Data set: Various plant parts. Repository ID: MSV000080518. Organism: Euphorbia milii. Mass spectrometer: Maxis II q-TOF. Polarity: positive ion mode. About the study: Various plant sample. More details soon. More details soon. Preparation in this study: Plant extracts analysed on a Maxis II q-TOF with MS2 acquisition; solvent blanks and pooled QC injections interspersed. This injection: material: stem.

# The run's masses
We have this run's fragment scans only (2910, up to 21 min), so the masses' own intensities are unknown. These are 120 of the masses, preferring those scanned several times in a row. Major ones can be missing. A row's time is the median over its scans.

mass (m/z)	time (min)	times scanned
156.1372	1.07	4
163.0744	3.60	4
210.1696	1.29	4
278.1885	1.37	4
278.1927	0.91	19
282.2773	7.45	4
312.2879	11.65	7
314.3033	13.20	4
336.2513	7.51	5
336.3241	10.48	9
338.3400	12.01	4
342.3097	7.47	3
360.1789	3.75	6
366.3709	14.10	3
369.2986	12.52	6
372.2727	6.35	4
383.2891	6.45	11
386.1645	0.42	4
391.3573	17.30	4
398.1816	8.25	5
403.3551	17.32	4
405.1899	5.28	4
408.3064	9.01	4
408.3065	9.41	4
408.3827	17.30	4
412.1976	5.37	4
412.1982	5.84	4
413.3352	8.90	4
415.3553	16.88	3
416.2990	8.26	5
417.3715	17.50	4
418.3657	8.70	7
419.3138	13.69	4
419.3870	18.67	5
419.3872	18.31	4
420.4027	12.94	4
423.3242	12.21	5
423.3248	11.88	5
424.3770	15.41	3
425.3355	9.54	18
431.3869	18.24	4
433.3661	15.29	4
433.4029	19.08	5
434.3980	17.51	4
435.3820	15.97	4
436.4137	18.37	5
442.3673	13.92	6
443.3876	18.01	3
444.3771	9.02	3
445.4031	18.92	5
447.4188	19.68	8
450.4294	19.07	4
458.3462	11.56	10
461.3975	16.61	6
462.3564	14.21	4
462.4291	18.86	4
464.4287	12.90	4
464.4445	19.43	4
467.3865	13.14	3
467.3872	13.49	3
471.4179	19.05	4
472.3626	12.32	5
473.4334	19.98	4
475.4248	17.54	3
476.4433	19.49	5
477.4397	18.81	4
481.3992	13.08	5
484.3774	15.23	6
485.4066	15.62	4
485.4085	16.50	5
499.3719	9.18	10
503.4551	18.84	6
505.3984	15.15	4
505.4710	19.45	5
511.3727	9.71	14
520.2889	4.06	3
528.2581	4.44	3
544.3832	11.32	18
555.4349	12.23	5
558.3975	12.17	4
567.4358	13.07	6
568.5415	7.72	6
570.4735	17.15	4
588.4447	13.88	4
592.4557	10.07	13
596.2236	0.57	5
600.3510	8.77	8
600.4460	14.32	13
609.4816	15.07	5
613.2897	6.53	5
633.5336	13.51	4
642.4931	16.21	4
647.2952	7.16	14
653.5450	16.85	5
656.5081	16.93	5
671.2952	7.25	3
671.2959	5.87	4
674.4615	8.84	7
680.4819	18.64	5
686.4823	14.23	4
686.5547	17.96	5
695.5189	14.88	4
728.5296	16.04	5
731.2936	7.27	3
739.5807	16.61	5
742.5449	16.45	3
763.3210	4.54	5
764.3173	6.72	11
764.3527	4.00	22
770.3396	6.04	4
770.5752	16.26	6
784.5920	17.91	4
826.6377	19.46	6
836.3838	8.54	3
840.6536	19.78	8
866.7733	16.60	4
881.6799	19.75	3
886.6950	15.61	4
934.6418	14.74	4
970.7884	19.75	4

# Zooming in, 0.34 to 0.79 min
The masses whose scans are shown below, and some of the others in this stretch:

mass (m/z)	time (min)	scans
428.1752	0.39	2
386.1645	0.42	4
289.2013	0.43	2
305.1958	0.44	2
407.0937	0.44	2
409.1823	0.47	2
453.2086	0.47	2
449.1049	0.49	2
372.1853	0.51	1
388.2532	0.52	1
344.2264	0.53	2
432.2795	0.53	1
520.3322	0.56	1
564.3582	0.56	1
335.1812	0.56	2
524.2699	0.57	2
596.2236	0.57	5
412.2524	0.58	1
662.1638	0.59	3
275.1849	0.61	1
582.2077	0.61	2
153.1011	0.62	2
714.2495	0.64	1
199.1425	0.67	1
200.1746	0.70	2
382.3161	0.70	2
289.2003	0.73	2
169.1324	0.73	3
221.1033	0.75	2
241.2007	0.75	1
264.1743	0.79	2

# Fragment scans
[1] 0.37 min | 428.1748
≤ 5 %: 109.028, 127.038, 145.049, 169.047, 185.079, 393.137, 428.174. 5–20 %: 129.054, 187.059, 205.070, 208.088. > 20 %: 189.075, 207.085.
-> Tentative formulas, best first: C16H30NO12+, score 0.55; C23H26NO7+, score 0.13; C20H30NO7S+, score 0.11. Under C16H30NO12+: assigned product ions: 207.085 C8H15O6+, 205.070 C8H13O6+, 189.075 C8H13O5+, 187.059 C8H11O5+, 185.079 C9H13O4+, 129.054 C6H9O3+, 127.038 C6H7O3+.

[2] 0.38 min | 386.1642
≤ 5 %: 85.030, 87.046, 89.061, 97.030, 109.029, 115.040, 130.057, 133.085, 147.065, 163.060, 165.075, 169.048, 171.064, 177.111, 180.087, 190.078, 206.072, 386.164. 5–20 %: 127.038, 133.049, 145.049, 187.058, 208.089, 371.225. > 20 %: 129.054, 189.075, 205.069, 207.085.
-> Tentative formulas, best first: C18H28NO6S+, score 0.18.

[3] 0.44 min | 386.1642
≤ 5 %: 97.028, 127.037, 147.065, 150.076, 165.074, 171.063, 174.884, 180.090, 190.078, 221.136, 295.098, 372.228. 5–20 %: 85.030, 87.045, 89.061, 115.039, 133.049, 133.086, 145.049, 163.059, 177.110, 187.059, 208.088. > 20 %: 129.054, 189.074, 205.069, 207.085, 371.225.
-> Fragments with one fitting formula: 89.061 C4H9O2+, 87.045 C4H7O2+.

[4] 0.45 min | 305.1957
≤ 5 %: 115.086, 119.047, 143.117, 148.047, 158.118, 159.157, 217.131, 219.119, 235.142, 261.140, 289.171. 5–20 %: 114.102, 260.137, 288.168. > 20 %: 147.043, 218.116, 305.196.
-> Likely formula C16H24N4O2 ([M+H]+, ion C16H25N4O2+).
Fragment ions:
114.102 = C5H12N3+
115.086 = C5H11N2O+
143.117 = C7H15N2O+
147.043 = C9H7O2+
217.131 = C13H17N2O+
218.116 = C13H16NO2+
235.142 = C13H19N2O2+
260.137 = C14H18N3O2+
288.168 = C16H22N3O2+
305.196 = precursor

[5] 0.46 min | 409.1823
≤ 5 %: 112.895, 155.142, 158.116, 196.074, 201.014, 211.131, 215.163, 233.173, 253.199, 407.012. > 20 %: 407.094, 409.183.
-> Ion formula probably C16H34KO9+. This ion alone may not settle the call.

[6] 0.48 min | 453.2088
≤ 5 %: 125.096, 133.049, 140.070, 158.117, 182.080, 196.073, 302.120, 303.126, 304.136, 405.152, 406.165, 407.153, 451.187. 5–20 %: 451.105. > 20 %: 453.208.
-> Ion formula probably C18H38KO10+. This ion alone may not settle the call.

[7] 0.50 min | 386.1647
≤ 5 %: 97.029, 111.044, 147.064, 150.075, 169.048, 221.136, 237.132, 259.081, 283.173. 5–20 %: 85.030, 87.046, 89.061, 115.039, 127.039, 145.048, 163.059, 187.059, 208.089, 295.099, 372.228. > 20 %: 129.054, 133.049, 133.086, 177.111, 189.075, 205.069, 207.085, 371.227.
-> Fragments with one fitting formula: 89.061 C4H9O2+, 85.030 C4H5O2+.

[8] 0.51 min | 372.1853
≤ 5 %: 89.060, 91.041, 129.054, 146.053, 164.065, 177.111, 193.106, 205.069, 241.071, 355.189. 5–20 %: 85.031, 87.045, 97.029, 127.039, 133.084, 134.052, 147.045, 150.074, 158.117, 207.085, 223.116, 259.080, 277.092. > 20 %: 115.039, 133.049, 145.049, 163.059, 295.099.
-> Likely formula C14H26O10 ([M+NH4]+, ion C14H30NO10+). Likely class: Organooxygen compounds.
Fragment ions:
87.045 = C4H7O2+
89.060 = C4H9O2+
97.029 = C5H5O2+
115.039 = C5H7O3+
127.039 = C6H7O3+
133.049 = C5H9O4+
133.084 = C6H13O3+
145.049 = C6H9O4+
147.045 = C9H7O2+
150.074 = C5H12NO4+
158.117 = C8H16NO2+
163.059 = C6H11O5+
207.085 = C8H15O6+
223.116 = C9H19O6+
259.080 = C11H15O7+
277.092 = C11H17O8+
295.099 = C11H19O9+
Ranked candidates for C14H26O10 [M+NH4]+:
CCCOC1OC(COC2OCC(O)C(O)C2O)C(O)C(O)C1O 16%
CC(C)OC1OC(COC2OCC(O)C(O)C2O)C(O)C(O)C1O 4%
CC(C)OC1OC(COC2OCC(O)(CO)C2O)C(O)C(O)C1O 3%
other 77%

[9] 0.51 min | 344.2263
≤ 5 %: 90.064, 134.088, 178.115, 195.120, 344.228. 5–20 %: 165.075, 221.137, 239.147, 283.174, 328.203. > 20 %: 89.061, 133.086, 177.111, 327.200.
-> Best structure, with high confidence: heptaethylene glycol, OCCOCCOCCOCCOCCOCCOCCO (C14H30O8, [M+NH4]+). Likely class: Organooxygen compounds.
Fragment ions:
89.061 = C4H9O2+ (piece *CCOCCO)
133.086 = C6H13O3+ (piece *CCOCCOCCO)
165.075 = C6H13O5+
177.111 = C8H17O4+ (piece *CCOCCOCCOCCO)
239.147 = C10H23O6+ (piece *OCCOCCOCCOCCOCCO)
283.174 = C12H27O7+ (piece *OCCOCCOCCOCCOCCOCCO)
327.200 = C14H31O8+
344.228 = precursor
Ranked candidates for C14H30O8 [M+NH4]+:
heptaethylene glycol, OCCOCCOCCOCCOCCOCCOCCO 97%
other 3%

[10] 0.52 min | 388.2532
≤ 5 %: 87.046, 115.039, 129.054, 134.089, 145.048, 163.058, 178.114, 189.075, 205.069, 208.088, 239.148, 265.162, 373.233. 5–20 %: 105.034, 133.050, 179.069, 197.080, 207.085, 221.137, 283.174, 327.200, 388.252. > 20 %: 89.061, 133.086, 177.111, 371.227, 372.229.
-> Likely Octaethylene glycol, OCCOCCOCCOCCOCCOCCOCCOCCO (C16H34O9, [M+NH4]+).
Fragment ions:
89.061 = C4H9O2+ (piece *CCOCCO)
105.034 = C7H5O+
133.050 = C5H9O4+
133.086 = C6H13O3+ (piece *CCOCCOCCO)
145.048 = C6H9O4+
177.111 = C8H17O4+ (piece *CCOCCOCCOCCO)
179.069 = C10H11O3+
197.080 = C10H13O4+
207.085 = C8H15O6+
283.174 = C12H27O7+ (piece *OCCOCCOCCOCCOCCOCCO)
327.200 = C14H31O8+ (piece *OCCOCCOCCOCCOCCOCCOCCO)
371.227 = C16H35O9+
388.252 = precursor
Ranked candidates for C16H34O9 [M+NH4]+:
Octaethylene glycol, OCCOCCOCCOCCOCCOCCOCCOCCO 85%
other 15%

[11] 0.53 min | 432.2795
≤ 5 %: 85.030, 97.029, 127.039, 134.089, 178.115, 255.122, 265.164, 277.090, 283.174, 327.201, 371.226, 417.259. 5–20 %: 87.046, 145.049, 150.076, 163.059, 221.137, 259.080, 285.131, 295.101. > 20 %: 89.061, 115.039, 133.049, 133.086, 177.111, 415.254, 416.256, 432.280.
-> Likely Nonaethylene glycol, OCCOCCOCCOCCOCCOCCOCCOCCOCCO (C18H38O10, [M+NH4]+). Likely class: Organooxygen compounds.
Fragment ions:
85.030 = C4H5O2+
89.061 = C4H9O2+ (piece *CCOCCO)
97.029 = C5H5O2+
115.039 = C5H7O3+
133.049 = C5H9O4+
133.086 = C6H13O3+ (piece *CCOCCOCCO)
145.049 = C6H9O4+
150.076 = C5H12NO4+
163.059 = C6H11O5+
177.111 = C8H17O4+ (piece *CCOCCOCCOCCO)
221.137 = C10H21O5+ (piece *CCOCCOCCOCCOCCO)
327.201 = C14H31O8+ (piece *OCCOCCOCCOCCOCCOCCOCCO)
371.226 = C16H35O9+ (piece *OCCOCCOCCOCCOCCOCCOCCOCCO)
415.254 = C18H39O10+
432.280 = precursor
Ranked candidates for C18H38O10 [M+NH4]+:
Nonaethylene glycol, OCCOCCOCCOCCOCCOCCOCCOCCOCCO 82%
other 18%

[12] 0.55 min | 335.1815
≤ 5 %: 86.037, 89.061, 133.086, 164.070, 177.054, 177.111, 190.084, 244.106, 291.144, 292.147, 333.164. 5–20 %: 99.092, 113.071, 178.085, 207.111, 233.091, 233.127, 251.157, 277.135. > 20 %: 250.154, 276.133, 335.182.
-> Tentative formulas, best first: C14H27N2O7+, score 0.15. Fragments with one fitting formula: 99.092 C5H11N2+.

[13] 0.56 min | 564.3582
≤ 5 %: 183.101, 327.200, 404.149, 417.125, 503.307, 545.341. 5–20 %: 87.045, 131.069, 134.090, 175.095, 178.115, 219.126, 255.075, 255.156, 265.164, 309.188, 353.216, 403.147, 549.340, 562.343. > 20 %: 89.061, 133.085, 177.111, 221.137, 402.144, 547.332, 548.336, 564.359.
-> Likely dodecaethylene glycol, OCCOCCOCCOCCOCCOCCOCCOCCOCCOCCOCCOCCO (C24H50O13, [M+NH4]+).
Fragment ions:
87.045 = C4H7O2+
89.061 = C4H9O2+ (piece *CCOCCO)
131.069 = C6H11O3+
133.085 = C6H13O3+ (piece *CCOCCOCCO)
175.095 = C8H15O4+
177.111 = C8H17O4+ (piece *CCOCCOCCOCCO)
183.101 = C10H15O3+
221.137 = C10H21O5+ (piece *CCOCCOCCOCCOCCO)
255.156 = C14H23O4+
265.164 = C12H25O6+ (piece *CCOCCOCCOCCOCCOCCO)
309.188 = C14H29O7+ (piece *CCOCCOCCOCCOCCOCCOCCO)
327.200 = C14H31O8+ (piece *OCCOCCOCCOCCOCCOCCOCCO)
503.307 = C22H47O12+ (piece *OCCOCCOCCOCCOCCOCCOCCOCCOCCOCCOCCO)
547.332 = C24H51O13+
564.359 = precursor
Ranked candidates for C24H50O13 [M+NH4]+:
dodecaethylene glycol, OCCOCCOCCOCCOCCOCCOCCOCCOCCOCCOCCOCCO 79%
other 21%

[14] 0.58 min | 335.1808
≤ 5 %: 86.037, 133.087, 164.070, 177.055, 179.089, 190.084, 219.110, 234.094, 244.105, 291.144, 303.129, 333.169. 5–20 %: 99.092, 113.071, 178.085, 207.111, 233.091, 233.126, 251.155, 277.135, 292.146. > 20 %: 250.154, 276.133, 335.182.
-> Tentative formulas, best first: C14H27N2O7+, score 0.14. Fragments with one fitting formula: 113.071 C5H9N2O+, 99.092 C5H11N2+.

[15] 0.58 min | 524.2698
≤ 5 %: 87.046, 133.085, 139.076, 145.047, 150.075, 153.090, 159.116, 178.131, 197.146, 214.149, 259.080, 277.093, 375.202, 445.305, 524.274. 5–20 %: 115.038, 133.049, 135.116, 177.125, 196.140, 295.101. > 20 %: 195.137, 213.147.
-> Likely formula C23H38O12 ([M+NH4]+, ion C23H42NO12+).
Fragment ions:
115.038 = C5H7O3+
133.049 = C5H9O4+
133.085 = C6H13O3+
135.116 = C10H15+
150.075 = C5H12NO4+
153.090 = C9H13O2+
177.125 = C12H17O+
195.137 = C12H19O2+
213.147 = C12H21O3+
295.101 = C11H19O9+
524.274 = precursor
Ranked candidates for C23H38O12 [M+NH4]+:
CCC=CCC1C(CC(=O)O)CCC1OC1OC(COC2OCC(O)(CO)C2O)C(O)C(O)C1O (in silico) 8%
CCC=CCC1C(CC(=O)O)CCC1OC1OC(CO)C(O)C(O)C1OC1OCC(O)(CO)C1O (in silico) 4%
other 88%

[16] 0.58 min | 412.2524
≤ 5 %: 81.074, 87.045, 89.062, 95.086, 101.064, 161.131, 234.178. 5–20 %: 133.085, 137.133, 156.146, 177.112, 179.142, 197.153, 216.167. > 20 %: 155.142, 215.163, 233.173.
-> Likely formula C18H34O9 ([M+NH4]+, ion C18H38NO9+).
Fragment ions:
133.085 = C6H13O3+
137.133 = C10H17+
155.142 = C10H19O+
177.112 = C8H17O4+
179.142 = C12H19O+
197.153 = C12H21O2+
215.163 = C12H23O3+
233.173 = C12H25O4+
Ranked candidates for C18H34O9 [M+NH4]+:
CC(CCCCCCCC(O)CC(=O)O)OC1OC(CO)C(O)C(O)C1O (in silico) 13%
CC(O)CCCCCCCC(CC(=O)O)OC1OC(CO)C(O)C(O)C1O (in silico) 5%
other 82%

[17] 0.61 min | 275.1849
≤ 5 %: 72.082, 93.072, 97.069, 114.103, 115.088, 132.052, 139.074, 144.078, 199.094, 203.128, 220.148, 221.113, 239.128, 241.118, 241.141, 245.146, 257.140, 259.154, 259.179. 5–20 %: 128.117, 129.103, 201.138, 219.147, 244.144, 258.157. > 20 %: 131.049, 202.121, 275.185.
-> Likely formula C15H22N4O ([M+H]+, ion C15H23N4O+).
Fragment ions:
72.082 = C4H10N+
114.103 = C5H12N3+
115.088 = C5H11N2O+
128.117 = C6H14N3+
129.103 = C6H13N2O+
131.049 = C9H7O+
201.138 = C13H17N2+
202.121 = C13H16NO+
203.128 = C11H15N4+
219.147 = C13H19N2O+
244.144 = C14H18N3O+
258.157 = C15H20N3O+
259.154 = C14H19N4O+
275.185 = precursor
Ranked candidates for C15H22N4O [M+H]+:
CNC(=N)NCCCCNC(=O)C=Cc1ccccc1 (in silico) 19%
other 81%

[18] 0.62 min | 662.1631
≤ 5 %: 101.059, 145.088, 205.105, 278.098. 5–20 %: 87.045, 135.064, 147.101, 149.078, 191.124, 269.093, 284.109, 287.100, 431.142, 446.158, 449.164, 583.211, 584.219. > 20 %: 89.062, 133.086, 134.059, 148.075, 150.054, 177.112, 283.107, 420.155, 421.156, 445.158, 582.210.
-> Losses from the precursor: SO3 to 582.210. Fragments with one fitting formula: 87.045 C4H7O2+.

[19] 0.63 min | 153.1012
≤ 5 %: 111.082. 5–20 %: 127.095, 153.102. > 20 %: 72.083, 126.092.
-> Ion formula probably C8H13N2O+. May be an in-source fragment.
Fragment ions:
126.092 = C7H12NO+
153.102 = precursor

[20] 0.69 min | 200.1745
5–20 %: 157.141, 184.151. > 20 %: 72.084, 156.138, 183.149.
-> Ion formula C10H22N3O+; adduct and structure open.
Fragment ions:
156.138 = C9H18NO+
183.149 = C10H19N2O+
Ranked candidates for C10H18N2O [M+NH4]+:
N-(1-cyano-2-methylpropyl)-2,2-dimethylpropanamide, CC(C)C(C#N)NC(=O)C(C)(C)C 16%
N-(2-cyanobutan-2-yl)-2,2-dimethylpropanamide, CCC(C)(C#N)NC(=O)C(C)(C)C 10%
N-(1-cyanobutyl)-2,2-dimethylpropanamide, CCCC(C#N)NC(=O)C(C)(C)C 6%
N-(1-cyano-2-methylpropyl)-3-methylbutanamide, CC(C)CC(=O)NC(C#N)C(C)C 5%
other 63%

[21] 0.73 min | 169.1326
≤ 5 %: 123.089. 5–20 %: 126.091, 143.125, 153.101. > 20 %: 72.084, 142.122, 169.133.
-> Likely formula C9H16N2O ([M+H]+, ion C9H17N2O+).
Fragment ions:
126.091 = C7H12NO+
142.122 = C8H16NO+
153.101 = C8H13N2O+
169.133 = precursor

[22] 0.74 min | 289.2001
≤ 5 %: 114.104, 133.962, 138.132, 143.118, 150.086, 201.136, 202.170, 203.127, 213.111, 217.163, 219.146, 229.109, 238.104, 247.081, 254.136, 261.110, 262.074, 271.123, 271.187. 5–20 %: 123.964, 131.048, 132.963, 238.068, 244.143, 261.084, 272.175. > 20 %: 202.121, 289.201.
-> Likely formula C16H24N4O ([M+H]+, ion C16H25N4O+). This scan alone may not settle the call.
Fragment ions:
131.048 = C9H7O+
143.118 = C7H15N2O+
202.121 = C13H16NO+
244.143 = C14H18N3O+
272.175 = C16H22N3O+
289.201 = precursor
Ranked candidates for C16H24N4O [M+H]+:
CCNC(=N)NCCCCNC(=O)C=Cc1ccccc1 (in silico) 13%
other 87%

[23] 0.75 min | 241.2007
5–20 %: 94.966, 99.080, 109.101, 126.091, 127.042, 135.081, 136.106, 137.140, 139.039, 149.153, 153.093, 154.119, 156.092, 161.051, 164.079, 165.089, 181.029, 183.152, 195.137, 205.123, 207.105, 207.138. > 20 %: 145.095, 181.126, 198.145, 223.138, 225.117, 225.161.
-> Ion formula probably C12H25N4O+. This ion alone may not settle the call. Some main peaks are unassigned, so the spectrum may be mixed.

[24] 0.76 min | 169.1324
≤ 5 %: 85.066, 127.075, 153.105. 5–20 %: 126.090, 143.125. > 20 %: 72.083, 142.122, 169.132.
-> Likely formula C9H16N2O ([M+H]+, ion C9H17N2O+).
Fragment ions:
126.090 = C7H12NO+
142.122 = C8H16NO+
169.132 = precursor

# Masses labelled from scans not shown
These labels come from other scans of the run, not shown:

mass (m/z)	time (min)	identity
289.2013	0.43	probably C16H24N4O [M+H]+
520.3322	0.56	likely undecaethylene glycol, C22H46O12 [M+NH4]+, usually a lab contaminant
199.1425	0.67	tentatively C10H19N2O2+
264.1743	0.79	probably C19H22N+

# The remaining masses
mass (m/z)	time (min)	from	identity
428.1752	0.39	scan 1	unknown
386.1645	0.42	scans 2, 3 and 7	unknown
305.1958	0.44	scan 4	probably C16H24N4O2 [M+H]+
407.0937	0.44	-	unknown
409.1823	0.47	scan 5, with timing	probably [M+K]+ of the molecule that gives 388.2532 (likely Octaethylene glycol), usually a lab contaminant
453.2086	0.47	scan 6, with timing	probably [M+K]+ of the molecule that gives 432.2795 (likely Nonaethylene glycol), usually a lab contaminant
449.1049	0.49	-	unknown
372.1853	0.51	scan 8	probably C14H26O10 [M+NH4]+
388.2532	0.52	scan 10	likely Octaethylene glycol, C16H34O9 [M+NH4]+, usually a lab contaminant
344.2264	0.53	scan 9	heptaethylene glycol, C14H30O8 [M+NH4]+, usually a lab contaminant
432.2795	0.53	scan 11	likely Nonaethylene glycol, C18H38O10 [M+NH4]+, usually a lab contaminant
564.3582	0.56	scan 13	likely dodecaethylene glycol, C24H50O13 [M+NH4]+, usually a lab contaminant
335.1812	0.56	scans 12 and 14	unknown
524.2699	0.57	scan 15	probably C23H38O12 [M+NH4]+
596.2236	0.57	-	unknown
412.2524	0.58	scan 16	probably C18H34O9 [M+NH4]+
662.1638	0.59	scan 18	unknown
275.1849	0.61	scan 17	probably C15H22N4O [M+H]+
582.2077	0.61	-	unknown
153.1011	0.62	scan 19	tentatively C8H13N2O+
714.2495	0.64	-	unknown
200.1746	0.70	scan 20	C10H22N3O+
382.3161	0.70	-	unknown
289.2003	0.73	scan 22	probably C16H24N4O [M+H]+
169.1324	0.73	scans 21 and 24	probably C9H16N2O [M+H]+
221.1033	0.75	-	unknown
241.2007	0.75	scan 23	tentatively C12H25N4O+ (the spectrum may be mixed)

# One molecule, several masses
- At 0.52 min, 2 masses probably come from one molecule, likely Octaethylene glycol (C16H34O9), usually a lab contaminant: 388.2532 [M+NH4]+ and 409.1823 [M+K]+.
- At 0.53 min, 2 masses probably come from one molecule, likely Nonaethylene glycol (C18H38O10), usually a lab contaminant: 432.2795 [M+NH4]+ and 453.2086 [M+K]+.